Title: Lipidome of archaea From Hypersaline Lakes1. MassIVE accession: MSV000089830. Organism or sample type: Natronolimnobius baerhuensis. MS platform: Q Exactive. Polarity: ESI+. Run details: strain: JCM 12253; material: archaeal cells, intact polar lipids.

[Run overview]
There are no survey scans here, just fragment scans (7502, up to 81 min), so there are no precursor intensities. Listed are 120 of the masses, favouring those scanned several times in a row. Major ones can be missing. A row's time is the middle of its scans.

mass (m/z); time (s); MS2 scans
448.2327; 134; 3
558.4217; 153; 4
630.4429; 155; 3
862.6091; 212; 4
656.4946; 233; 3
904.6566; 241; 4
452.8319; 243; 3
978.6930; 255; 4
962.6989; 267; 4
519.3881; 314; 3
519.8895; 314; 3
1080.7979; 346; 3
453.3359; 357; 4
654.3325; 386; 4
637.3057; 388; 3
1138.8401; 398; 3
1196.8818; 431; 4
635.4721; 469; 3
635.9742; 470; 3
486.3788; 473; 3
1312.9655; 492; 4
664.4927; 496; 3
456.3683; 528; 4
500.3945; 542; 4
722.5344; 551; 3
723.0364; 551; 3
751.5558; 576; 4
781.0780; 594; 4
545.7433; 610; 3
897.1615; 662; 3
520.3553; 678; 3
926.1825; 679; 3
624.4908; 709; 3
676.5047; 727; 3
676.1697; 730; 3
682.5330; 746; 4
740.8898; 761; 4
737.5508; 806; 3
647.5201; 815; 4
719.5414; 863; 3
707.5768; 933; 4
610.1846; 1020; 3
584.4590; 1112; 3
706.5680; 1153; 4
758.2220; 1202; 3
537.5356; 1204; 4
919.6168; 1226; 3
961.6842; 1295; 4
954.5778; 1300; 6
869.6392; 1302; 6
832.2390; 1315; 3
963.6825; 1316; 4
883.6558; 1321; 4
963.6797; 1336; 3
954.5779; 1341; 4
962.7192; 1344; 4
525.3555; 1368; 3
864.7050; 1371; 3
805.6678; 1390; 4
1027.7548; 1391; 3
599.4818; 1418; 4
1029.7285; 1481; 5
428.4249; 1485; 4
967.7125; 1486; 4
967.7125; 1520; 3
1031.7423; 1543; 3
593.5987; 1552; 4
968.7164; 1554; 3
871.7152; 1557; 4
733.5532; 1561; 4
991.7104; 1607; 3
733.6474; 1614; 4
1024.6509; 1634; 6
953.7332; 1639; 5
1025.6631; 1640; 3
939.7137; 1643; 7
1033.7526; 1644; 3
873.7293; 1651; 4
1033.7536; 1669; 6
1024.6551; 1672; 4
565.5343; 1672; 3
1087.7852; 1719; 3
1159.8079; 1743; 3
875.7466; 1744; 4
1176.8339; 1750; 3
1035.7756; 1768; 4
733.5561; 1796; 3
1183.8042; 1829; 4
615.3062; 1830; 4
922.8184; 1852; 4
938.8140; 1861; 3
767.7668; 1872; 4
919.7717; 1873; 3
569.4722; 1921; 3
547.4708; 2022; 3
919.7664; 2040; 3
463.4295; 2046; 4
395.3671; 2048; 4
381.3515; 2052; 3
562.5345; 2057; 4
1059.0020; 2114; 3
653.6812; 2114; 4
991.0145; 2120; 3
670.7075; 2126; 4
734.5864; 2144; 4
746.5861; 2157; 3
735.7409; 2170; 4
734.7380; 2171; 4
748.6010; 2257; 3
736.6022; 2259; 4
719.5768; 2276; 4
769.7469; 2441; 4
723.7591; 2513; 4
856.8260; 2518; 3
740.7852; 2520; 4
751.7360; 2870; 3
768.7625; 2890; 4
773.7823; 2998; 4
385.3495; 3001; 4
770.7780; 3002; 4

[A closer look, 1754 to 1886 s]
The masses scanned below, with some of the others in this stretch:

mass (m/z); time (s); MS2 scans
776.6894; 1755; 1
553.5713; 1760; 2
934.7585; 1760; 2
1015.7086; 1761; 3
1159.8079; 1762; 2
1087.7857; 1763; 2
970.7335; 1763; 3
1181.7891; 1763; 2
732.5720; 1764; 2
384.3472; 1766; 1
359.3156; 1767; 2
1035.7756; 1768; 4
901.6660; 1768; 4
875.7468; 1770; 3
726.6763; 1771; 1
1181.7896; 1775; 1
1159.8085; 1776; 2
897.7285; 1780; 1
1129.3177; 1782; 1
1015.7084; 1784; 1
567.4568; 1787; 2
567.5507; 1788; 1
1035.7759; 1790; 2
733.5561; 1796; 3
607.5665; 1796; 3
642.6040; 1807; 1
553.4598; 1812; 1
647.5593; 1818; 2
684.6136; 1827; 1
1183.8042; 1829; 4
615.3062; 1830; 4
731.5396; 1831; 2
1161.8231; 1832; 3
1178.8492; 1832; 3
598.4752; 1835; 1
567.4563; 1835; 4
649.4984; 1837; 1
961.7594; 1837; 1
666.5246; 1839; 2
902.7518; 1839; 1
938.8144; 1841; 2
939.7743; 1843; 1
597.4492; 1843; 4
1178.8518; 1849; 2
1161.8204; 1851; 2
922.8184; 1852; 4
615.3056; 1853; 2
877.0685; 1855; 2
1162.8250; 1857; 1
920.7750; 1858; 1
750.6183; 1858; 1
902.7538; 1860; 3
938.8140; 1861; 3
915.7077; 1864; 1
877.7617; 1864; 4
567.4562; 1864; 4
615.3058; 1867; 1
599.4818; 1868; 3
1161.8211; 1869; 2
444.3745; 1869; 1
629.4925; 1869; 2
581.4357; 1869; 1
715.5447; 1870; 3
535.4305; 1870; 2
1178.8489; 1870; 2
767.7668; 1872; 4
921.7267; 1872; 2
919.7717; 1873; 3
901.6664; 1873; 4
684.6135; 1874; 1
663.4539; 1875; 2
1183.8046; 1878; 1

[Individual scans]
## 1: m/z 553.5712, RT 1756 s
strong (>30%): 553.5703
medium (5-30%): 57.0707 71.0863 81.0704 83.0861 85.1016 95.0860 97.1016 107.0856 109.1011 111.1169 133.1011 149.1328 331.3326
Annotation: Best ion formula, uncertain: C40H73+. (p = 0.61).
Assigned peaks:
- 553.5703: C40H73+ precursor
- 149.1328: C11H17+
- 133.1011: C10H13+
- 111.1169: C8H15+
- 109.1011: C8H13+
- 107.0856: C8H11+
- 97.1016: C7H13+
- 95.0860: C7H11+
- 85.1016: C6H13+
- 83.0861: C6H11+
- 81.0704: C6H9+
- 71.0863: C5H11+
- 57.0707: C4H9+

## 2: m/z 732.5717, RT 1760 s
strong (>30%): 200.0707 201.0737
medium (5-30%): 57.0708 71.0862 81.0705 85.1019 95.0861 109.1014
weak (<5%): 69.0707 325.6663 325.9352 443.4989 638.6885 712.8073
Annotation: Small ions: 109.1014 C8H13+, 95.0861 C7H11+, 85.1019 C6H13+, 81.0705 C6H9+, 71.0862 C5H11+.

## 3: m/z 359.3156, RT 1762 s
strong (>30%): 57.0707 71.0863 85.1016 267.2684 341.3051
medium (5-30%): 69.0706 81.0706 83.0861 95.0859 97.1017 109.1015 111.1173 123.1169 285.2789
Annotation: Likely the lipid MG 18:0 (C21H42O4, [M+H]+). (p = 0.75).
Assigned peaks:
- 267.2684: C18H35O+ (C3H8O3 lost)
- 123.1169: C9H15+
- 111.1173: C8H15+
- 109.1015: C8H13+
- 97.1017: C7H13+
- 95.0859: C7H11+
- 85.1016: C6H13+
- 83.0861: C6H11+
- 81.0706: C6H9+
- 71.0863: C5H11+
- 69.0706: C5H9+
- 57.0707: C4H9+

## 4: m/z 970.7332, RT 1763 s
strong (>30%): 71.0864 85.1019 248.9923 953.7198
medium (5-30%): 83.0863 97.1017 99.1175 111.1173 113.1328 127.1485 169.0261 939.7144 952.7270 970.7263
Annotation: Precursor loses H2O to 952.7270. Small ions: 127.1485 C9H19+, 113.1328 C8H17+, 111.1173 C8H15+, 99.1175 C7H15+, 97.1017 C7H13+, 85.1019 C6H13+, 83.0863 C6H11+, 71.0864 C5H11+.

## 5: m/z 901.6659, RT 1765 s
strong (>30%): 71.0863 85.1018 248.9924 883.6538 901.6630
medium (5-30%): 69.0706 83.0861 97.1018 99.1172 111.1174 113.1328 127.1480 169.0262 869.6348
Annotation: Small ions: 113.1328 C8H17+, 111.1174 C8H15+, 99.1172 C7H15+, 97.1018 C7H13+, 85.1018 C6H13+, 83.0861 C6H11+, 71.0863 C5H11+, 69.0706 C5H9+.

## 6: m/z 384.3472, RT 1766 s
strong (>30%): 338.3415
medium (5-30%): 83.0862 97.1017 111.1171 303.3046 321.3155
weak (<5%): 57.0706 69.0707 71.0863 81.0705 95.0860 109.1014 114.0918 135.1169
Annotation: Composition C23H46NO3+; not identified further.

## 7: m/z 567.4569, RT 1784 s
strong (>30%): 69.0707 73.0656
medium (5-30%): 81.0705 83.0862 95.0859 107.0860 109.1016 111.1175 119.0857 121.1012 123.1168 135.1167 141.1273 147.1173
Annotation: Best ion formula, uncertain: C41H59O+. (p = 0.57).
Assigned peaks:
- 147.1173: C11H15+
- 141.1273: C9H17O+
- 135.1167: C10H15+
- 123.1168: C9H15+
- 121.1012: C9H13+
- 119.0857: C9H11+
- 111.1175: C8H15+
- 109.1016: C8H13+
- 107.0860: C8H11+
- 95.0859: C7H11+
- 83.0862: C6H11+
- 81.0705: C6H9+
- 73.0656: C4H9O+
- 69.0707: C5H9+
Structure candidates for C41H58O [M+H]+, most likely first:
- COC(C)(C)CCCC(C)=CC=CC(C)=CC=CC(C)=CC=CC=C(C)C=CC=C(C)C=CC=C(C)C=CC=C(C)C 16%
- none of these 84%

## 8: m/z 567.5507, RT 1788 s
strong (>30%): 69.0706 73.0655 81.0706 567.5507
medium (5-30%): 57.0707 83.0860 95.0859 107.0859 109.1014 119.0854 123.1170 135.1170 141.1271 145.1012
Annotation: Ranked ion formulas (unconfirmed): C40H71O+, score 0.76. The first would be C40H70O as [M+H]+. Assuming C40H71O+: assigned product ions: 145.1012 C11H13+, 141.1271 C9H17O+, 135.1170 C10H15+, 123.1170 C9H15+, 119.0854 C9H11+, 109.1014 C8H13+, 107.0859 C8H11+, 95.0859 C7H11+, 83.0860 C6H11+, 81.0706 C6H9+, 73.0655 C4H9O+, 69.0706 C5H9+, 57.0707 C4H9+.

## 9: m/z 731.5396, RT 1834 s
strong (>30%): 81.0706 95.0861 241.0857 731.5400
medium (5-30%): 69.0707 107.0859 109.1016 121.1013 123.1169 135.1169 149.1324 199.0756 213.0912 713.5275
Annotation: Small ions: 135.1169 C10H15+, 123.1169 C9H15+, 121.1013 C9H13+, 109.1016 C8H13+, 107.0859 C8H11+, 95.0861 C7H11+, 81.0706 C6H9+, 69.0707 C5H9+.

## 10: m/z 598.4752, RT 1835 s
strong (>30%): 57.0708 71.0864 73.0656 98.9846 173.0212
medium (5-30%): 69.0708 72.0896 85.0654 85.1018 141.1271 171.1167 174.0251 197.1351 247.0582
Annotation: Small ions: 85.1018 C6H13+, 85.0654 C5H9O+, 73.0656 C4H9O+.

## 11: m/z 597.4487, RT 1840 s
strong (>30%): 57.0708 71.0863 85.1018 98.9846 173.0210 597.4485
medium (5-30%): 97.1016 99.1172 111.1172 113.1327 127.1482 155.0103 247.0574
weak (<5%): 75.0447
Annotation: Likely formula C31H65O8P ([M+H]+, ion C31H66O8P+). (p = 0.97).
Assigned peaks:
- 597.4485: C31H66O8P+ precursor
- 173.0210: C3H10O6P+
- 155.0103: C3H8O5P+
- 127.1482: C9H19+
- 113.1327: C8H17+
- 111.1172: C8H15+
- 99.1172: C7H15+
- 98.9846: H4O4P+
- 97.1016: C7H13+
- 85.1018: C6H13+
- 75.0447: C3H7O2+
- 71.0863: C5H11+
- 57.0708: C4H9+

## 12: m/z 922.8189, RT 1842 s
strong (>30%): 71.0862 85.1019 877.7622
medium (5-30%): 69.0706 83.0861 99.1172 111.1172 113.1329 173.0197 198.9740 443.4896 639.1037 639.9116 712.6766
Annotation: Precursor loses C2H7N to 877.7622. Small ions: 113.1329 C8H17+, 111.1172 C8H15+, 99.1172 C7H15+, 85.1019 C6H13+, 83.0861 C6H11+, 71.0862 C5H11+, 69.0706 C5H9+.

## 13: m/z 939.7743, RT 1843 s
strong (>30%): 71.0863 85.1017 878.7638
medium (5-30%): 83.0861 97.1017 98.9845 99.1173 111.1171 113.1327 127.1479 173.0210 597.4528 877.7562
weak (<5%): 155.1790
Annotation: Small ions: 113.1327 C8H17+, 111.1171 C8H15+, 99.1173 C7H15+, 97.1017 C7H13+, 85.1017 C6H13+, 83.0861 C6H11+, 71.0863 C5H11+.

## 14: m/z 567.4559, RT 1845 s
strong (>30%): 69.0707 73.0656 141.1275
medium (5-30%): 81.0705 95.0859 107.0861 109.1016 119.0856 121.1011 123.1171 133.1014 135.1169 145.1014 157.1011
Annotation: Best ion formula, uncertain: C41H59O+. (p = 0.57).
Assigned peaks:
- 157.1011: C12H13+
- 145.1014: C11H13+
- 141.1275: C9H17O+
- 135.1169: C10H15+
- 133.1014: C10H13+
- 123.1171: C9H15+
- 121.1011: C9H13+
- 119.0856: C9H11+
- 109.1016: C8H13+
- 107.0861: C8H11+
- 95.0859: C7H11+
- 81.0705: C6H9+
- 73.0656: C4H9O+
- 69.0707: C5H9+
Structure candidates for C41H58O [M+H]+, most likely first:
- COC(C)(C)CCCC(C)=CC=CC(C)=CC=CC(C)=CC=CC=C(C)C=CC=C(C)C=CC=C(C)C=CC=C(C)C 17%
- none of these 83%

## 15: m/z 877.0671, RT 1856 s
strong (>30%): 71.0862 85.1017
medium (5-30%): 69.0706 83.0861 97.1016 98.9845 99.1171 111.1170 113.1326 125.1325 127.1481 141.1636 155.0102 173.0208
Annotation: Small ions: 127.1481 C9H19+, 125.1325 C9H17+, 113.1326 C8H17+, 111.1170 C8H15+, 99.1171 C7H15+, 97.1016 C7H13+, 85.1017 C6H13+, 83.0861 C6H11+, 71.0862 C5H11+, 69.0706 C5H9+.

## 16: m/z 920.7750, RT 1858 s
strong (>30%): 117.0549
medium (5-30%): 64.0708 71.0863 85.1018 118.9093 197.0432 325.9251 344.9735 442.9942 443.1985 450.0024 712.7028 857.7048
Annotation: Small ions: 117.0549 C5H9O3+, 85.1018 C6H13+, 71.0863 C5H11+.

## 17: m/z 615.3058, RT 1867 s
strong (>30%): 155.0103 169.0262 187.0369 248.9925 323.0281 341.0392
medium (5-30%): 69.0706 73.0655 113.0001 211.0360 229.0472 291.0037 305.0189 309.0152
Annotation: Small ions: 73.0655 C4H9O+, 69.0706 C5H9+.

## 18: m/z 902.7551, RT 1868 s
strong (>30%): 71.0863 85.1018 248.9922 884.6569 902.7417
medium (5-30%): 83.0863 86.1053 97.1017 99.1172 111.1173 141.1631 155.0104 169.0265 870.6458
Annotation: Small ions: 111.1173 C8H15+, 99.1172 C7H15+, 97.1017 C7H13+, 85.1018 C6H13+, 83.0863 C6H11+, 71.0863 C5H11+.

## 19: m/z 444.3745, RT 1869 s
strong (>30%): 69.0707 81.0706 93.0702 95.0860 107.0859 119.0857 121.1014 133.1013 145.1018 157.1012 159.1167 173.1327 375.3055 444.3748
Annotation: Small ions: 173.1327 C13H17+, 145.1018 C11H13+, 133.1013 C10H13+, 121.1014 C9H13+, 119.0857 C9H11+, 107.0859 C8H11+, 95.0860 C7H11+, 93.0702 C7H9+, 81.0706 C6H9+, 69.0707 C5H9+.

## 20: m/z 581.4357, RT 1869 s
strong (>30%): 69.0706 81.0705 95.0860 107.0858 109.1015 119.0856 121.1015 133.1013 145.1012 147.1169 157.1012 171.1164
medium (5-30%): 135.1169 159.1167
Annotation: Best ion formula, uncertain: C41H57O2+. (p = 0.72).
Assigned peaks:
- 159.1167: C12H15+
- 157.1012: C12H13+
- 147.1169: C11H15+
- 145.1012: C11H13+
- 135.1169: C10H15+
- 133.1013: C10H13+
- 121.1015: C9H13+
- 119.0856: C9H11+
- 109.1015: C8H13+
- 107.0858: C8H11+
- 95.0860: C7H11+
- 81.0705: C6H9+
- 69.0706: C5H9+

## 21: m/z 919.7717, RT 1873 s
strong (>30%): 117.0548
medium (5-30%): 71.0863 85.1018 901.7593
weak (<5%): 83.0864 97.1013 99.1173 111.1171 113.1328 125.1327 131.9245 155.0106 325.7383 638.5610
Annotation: Small ions: 117.0548 C5H9O3+, 85.1018 C6H13+, 71.0863 C5H11+.

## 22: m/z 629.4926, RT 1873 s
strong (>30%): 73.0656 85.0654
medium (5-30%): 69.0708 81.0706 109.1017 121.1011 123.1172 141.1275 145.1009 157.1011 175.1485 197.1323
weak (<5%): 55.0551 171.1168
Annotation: Small ions: 141.1275 C9H17O+, 123.1172 C9H15+, 109.1017 C8H13+, 85.0654 C5H9O+, 81.0706 C6H9+, 73.0656 C4H9O+.

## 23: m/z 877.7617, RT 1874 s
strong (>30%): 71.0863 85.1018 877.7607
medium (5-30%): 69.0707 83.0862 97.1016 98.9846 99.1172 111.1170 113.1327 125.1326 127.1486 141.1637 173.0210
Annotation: Small ions: 127.1486 C9H19+, 125.1326 C9H17+, 113.1327 C8H17+, 111.1170 C8H15+, 99.1172 C7H15+, 97.1016 C7H13+, 85.1018 C6H13+, 83.0862 C6H11+, 71.0863 C5H11+, 69.0707 C5H9+.

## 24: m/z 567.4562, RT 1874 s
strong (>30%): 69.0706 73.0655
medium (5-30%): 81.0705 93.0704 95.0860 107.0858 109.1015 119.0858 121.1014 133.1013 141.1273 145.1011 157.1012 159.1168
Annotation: Best ion formula, uncertain: C41H59O+. (p = 0.57).
Assigned peaks:
- 159.1168: C12H15+
- 157.1012: C12H13+
- 145.1011: C11H13+
- 141.1273: C9H17O+
- 133.1013: C10H13+
- 121.1014: C9H13+
- 119.0858: C9H11+
- 109.1015: C8H13+
- 107.0858: C8H11+
- 95.0860: C7H11+
- 93.0704: C7H9+
- 81.0705: C6H9+
- 73.0655: C4H9O+
- 69.0706: C5H9+
Structure candidates for C41H58O [M+H]+, most likely first:
- COC(C)(C)CCCC(C)=CC=CC(C)=CC=CC(C)=CC=CC=C(C)C=CC=C(C)C=CC=C(C)C=CC=C(C)C 17%
- none of these 83%

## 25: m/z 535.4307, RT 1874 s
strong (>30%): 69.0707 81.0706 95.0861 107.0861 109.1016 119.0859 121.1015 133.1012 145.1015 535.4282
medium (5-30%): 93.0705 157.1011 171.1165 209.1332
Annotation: Ranked ion formulas (unconfirmed): C40H55+, score 0.76. Assuming C40H55+: peaks explained: 209.1332 C16H17+, 157.1011 C12H13+, 145.1015 C11H13+, 133.1012 C10H13+, 121.1015 C9H13+, 119.0859 C9H11+, 109.1016 C8H13+, 107.0861 C8H11+, 95.0861 C7H11+, 93.0705 C7H9+, 81.0706 C6H9+, 69.0707 C5H9+.

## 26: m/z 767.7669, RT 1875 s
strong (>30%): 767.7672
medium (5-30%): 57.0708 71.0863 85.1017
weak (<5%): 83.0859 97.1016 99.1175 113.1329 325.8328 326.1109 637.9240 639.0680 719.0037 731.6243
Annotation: Small ions: 113.1329 C8H17+, 99.1175 C7H15+, 97.1016 C7H13+, 85.1017 C6H13+, 83.0859 C6H11+, 71.0863 C5H11+.

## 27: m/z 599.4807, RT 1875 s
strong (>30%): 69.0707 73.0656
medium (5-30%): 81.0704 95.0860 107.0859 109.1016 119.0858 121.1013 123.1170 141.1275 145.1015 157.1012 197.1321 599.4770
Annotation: Best ion formula, uncertain: C42H63O2+. (p = 0.54).
Assigned peaks:
- 157.1012: C12H13+
- 145.1015: C11H13+
- 141.1275: C9H17O+
- 123.1170: C9H15+
- 121.1013: C9H13+
- 119.0858: C9H11+
- 109.1016: C8H13+
- 107.0859: C8H11+
- 95.0860: C7H11+
- 81.0704: C6H9+
- 73.0656: C4H9O+
- 69.0707: C5H9+
Structure candidates for C42H62O2 [M+H]+, most likely first:
- 3,4-Dihydrospirilloxanthin, COC(C)(C)CC=CC(C)=CC=CC(C)=CC=CC(C)=CC=CC=C(C)C=CC=C(C)C=CC=C(C)CCCC(C)(C)OC 6%
- COC(C)(C)C1CCC(C)(OC)C1C=CC(C)=CC=CC(C)=CC=CC=C(C)C=CC=C(C)C=CC=C(C)CCC=C(C)C 5%
- none of these 89%

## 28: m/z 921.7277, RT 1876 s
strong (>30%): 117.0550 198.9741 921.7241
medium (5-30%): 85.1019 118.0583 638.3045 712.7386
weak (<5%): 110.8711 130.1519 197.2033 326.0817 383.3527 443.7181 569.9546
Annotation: Small ions: 117.0550 C5H9O3+, 85.1019 C6H13+.

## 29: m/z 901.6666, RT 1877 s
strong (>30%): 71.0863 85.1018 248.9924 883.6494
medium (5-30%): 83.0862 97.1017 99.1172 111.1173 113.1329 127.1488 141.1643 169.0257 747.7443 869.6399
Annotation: [M+H]+ of C47H98O11P2; a weak lead is PGP-Me, COP(=O)(O)OCC(O)COP(=O)(O)OCC(COCCC(C)CCCC(C)CCCC(C)CCCC(C)C)OCCC(C)CCCC(C)CCCC(C)CCCC(C)C or something close to it. (p = 0.53).
Assigned peaks:
- 248.9924: C4H11O8P2+
- 141.1643: C10H21+
- 127.1488: C9H19+
- 113.1329: C8H17+
- 111.1173: C8H15+
- 99.1172: C7H15+
- 97.1017: C7H13+
- 85.1018: C6H13+
- 83.0862: C6H11+
- 71.0863: C5H11+

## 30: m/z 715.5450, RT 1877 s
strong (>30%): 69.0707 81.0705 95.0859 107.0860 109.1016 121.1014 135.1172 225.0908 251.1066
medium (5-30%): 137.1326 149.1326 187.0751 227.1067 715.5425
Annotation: Best ion formula, uncertain: C51H71O2+. (p = 0.63).
Assigned peaks:
- 715.5425: C51H71O2+ precursor
- 227.1067: C15H15O2+
- 149.1326: C11H17+
- 137.1326: C10H17+
- 135.1172: C10H15+
- 121.1014: C9H13+
- 109.1016: C8H13+
- 107.0860: C8H11+
- 95.0859: C7H11+
- 81.0705: C6H9+
- 69.0707: C5H9+

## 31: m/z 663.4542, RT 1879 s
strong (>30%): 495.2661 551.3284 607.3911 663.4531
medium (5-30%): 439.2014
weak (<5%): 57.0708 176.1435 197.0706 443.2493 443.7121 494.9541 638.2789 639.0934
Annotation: [M+H]+ of C42H63O4P, probably Tris(2,4-di-tert-butylphenyl)phosphate, CC(C)(C)c1ccc(OP(=O)(Oc2ccc(C(C)(C)C)cc2C(C)(C)C)Oc2ccc(C(C)(C)C)cc2C(C)(C)C)c(C(C)(C)C)c1.

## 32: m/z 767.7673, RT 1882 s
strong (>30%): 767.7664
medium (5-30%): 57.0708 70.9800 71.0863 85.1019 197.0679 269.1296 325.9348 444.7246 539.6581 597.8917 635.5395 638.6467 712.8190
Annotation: Small ions: 85.1019 C6H13+, 71.0863 C5H11+.

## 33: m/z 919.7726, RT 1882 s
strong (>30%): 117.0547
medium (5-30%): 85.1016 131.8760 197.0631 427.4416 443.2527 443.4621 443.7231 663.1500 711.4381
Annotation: Small ions: 117.0547 C5H9O3+, 85.1016 C6H13+.

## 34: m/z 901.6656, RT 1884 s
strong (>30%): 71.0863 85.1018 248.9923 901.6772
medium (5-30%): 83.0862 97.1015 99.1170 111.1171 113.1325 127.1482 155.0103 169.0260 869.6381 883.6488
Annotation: [M+H]+ of C47H98O11P2; a weak lead is PGP-Me, COP(=O)(O)OCC(O)COP(=O)(O)OCC(COCCC(C)CCCC(C)CCCC(C)CCCC(C)C)OCCC(C)CCCC(C)CCCC(C)CCCC(C)C or something close to it. (p = 0.53).
Assigned peaks:
- 901.6772: C47H99O11P2+ precursor
- 169.0260: C4H10O5P+
- 155.0103: C3H8O5P+
- 127.1482: C9H19+
- 113.1325: C8H17+
- 111.1171: C8H15+
- 99.1170: C7H15+
- 97.1015: C7H13+
- 85.1018: C6H13+
- 83.0862: C6H11+
- 71.0863: C5H11+

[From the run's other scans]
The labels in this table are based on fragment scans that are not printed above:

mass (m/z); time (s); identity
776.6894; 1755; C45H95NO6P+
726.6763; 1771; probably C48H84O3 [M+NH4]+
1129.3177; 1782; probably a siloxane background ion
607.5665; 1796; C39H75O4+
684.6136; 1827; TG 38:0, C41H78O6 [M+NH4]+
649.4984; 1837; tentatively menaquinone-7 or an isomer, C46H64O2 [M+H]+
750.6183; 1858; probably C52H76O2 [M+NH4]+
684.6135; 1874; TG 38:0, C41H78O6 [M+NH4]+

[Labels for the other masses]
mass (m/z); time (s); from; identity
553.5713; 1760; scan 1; tentatively C40H73+
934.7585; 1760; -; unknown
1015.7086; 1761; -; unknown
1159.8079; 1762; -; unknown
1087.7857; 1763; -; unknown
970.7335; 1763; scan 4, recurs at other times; unknown (perhaps background, or a peak's tail)
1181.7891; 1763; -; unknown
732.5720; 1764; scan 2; unknown
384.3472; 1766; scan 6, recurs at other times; probably C23H46NO3+ (perhaps background, or a peak's tail)
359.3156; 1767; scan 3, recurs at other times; likely MG 18:0, C21H42O4 [M+H]+ (perhaps background, or a peak's tail)
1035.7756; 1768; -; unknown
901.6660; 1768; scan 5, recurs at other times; unknown (perhaps background, or a peak's tail)
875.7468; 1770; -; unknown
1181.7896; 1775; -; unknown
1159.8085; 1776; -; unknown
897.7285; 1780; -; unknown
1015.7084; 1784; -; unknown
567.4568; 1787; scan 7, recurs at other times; tentatively C41H59O+ (perhaps background, or a peak's tail)
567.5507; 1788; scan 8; unknown
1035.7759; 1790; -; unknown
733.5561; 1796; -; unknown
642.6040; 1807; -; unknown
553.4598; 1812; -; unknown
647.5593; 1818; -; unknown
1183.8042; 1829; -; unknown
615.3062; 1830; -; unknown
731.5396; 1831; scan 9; unknown
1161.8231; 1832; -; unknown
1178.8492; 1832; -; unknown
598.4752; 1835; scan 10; unknown
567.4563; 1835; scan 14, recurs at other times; tentatively C41H59O+ (perhaps background, or a peak's tail)
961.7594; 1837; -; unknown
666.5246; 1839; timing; probably [M+NH4]+ of the molecule that gives 649.4984 (tentatively menaquinone-7 or an isomer)
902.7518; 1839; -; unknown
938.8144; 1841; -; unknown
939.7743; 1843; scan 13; unknown
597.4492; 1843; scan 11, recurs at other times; probably C31H65O8P [M+H]+ (perhaps background, or a peak's tail)
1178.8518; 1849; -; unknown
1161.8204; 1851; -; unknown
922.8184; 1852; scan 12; unknown
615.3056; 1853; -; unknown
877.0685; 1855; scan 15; unknown
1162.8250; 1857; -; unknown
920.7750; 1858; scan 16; unknown
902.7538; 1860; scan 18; unknown
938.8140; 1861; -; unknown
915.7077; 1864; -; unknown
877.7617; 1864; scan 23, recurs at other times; unknown (perhaps background, or a peak's tail)
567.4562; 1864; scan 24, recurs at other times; tentatively C41H59O+ (perhaps background, or a peak's tail)
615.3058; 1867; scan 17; unknown
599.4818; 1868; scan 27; tentatively C42H63O2+
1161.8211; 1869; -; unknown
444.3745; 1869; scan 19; unknown
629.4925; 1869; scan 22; unknown
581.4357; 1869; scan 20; tentatively C41H57O2+
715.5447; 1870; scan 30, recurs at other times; tentatively C51H71O2+ (perhaps background, or a peak's tail)
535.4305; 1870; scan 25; unknown
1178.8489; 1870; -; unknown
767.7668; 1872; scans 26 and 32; unknown
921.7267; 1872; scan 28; unknown
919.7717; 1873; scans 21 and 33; unknown
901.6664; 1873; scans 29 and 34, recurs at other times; tentatively PGP-Me or an isomer, C47H98O11P2 [M+H]+ (perhaps background, or a peak's tail)
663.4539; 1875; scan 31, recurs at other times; likely Tris(2,4-di-tert-butylphenyl)phosphate, C42H63O4P [M+H]+, usually a lab contaminant (perhaps background, or a peak's tail)
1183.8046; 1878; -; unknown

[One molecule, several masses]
- At 1837 s, 2 masses probably come from one molecule, tentatively menaquinone-7 or an isomer (C46H64O2): 649.4984 [M+H]+ and 666.5246 [M+NH4]+.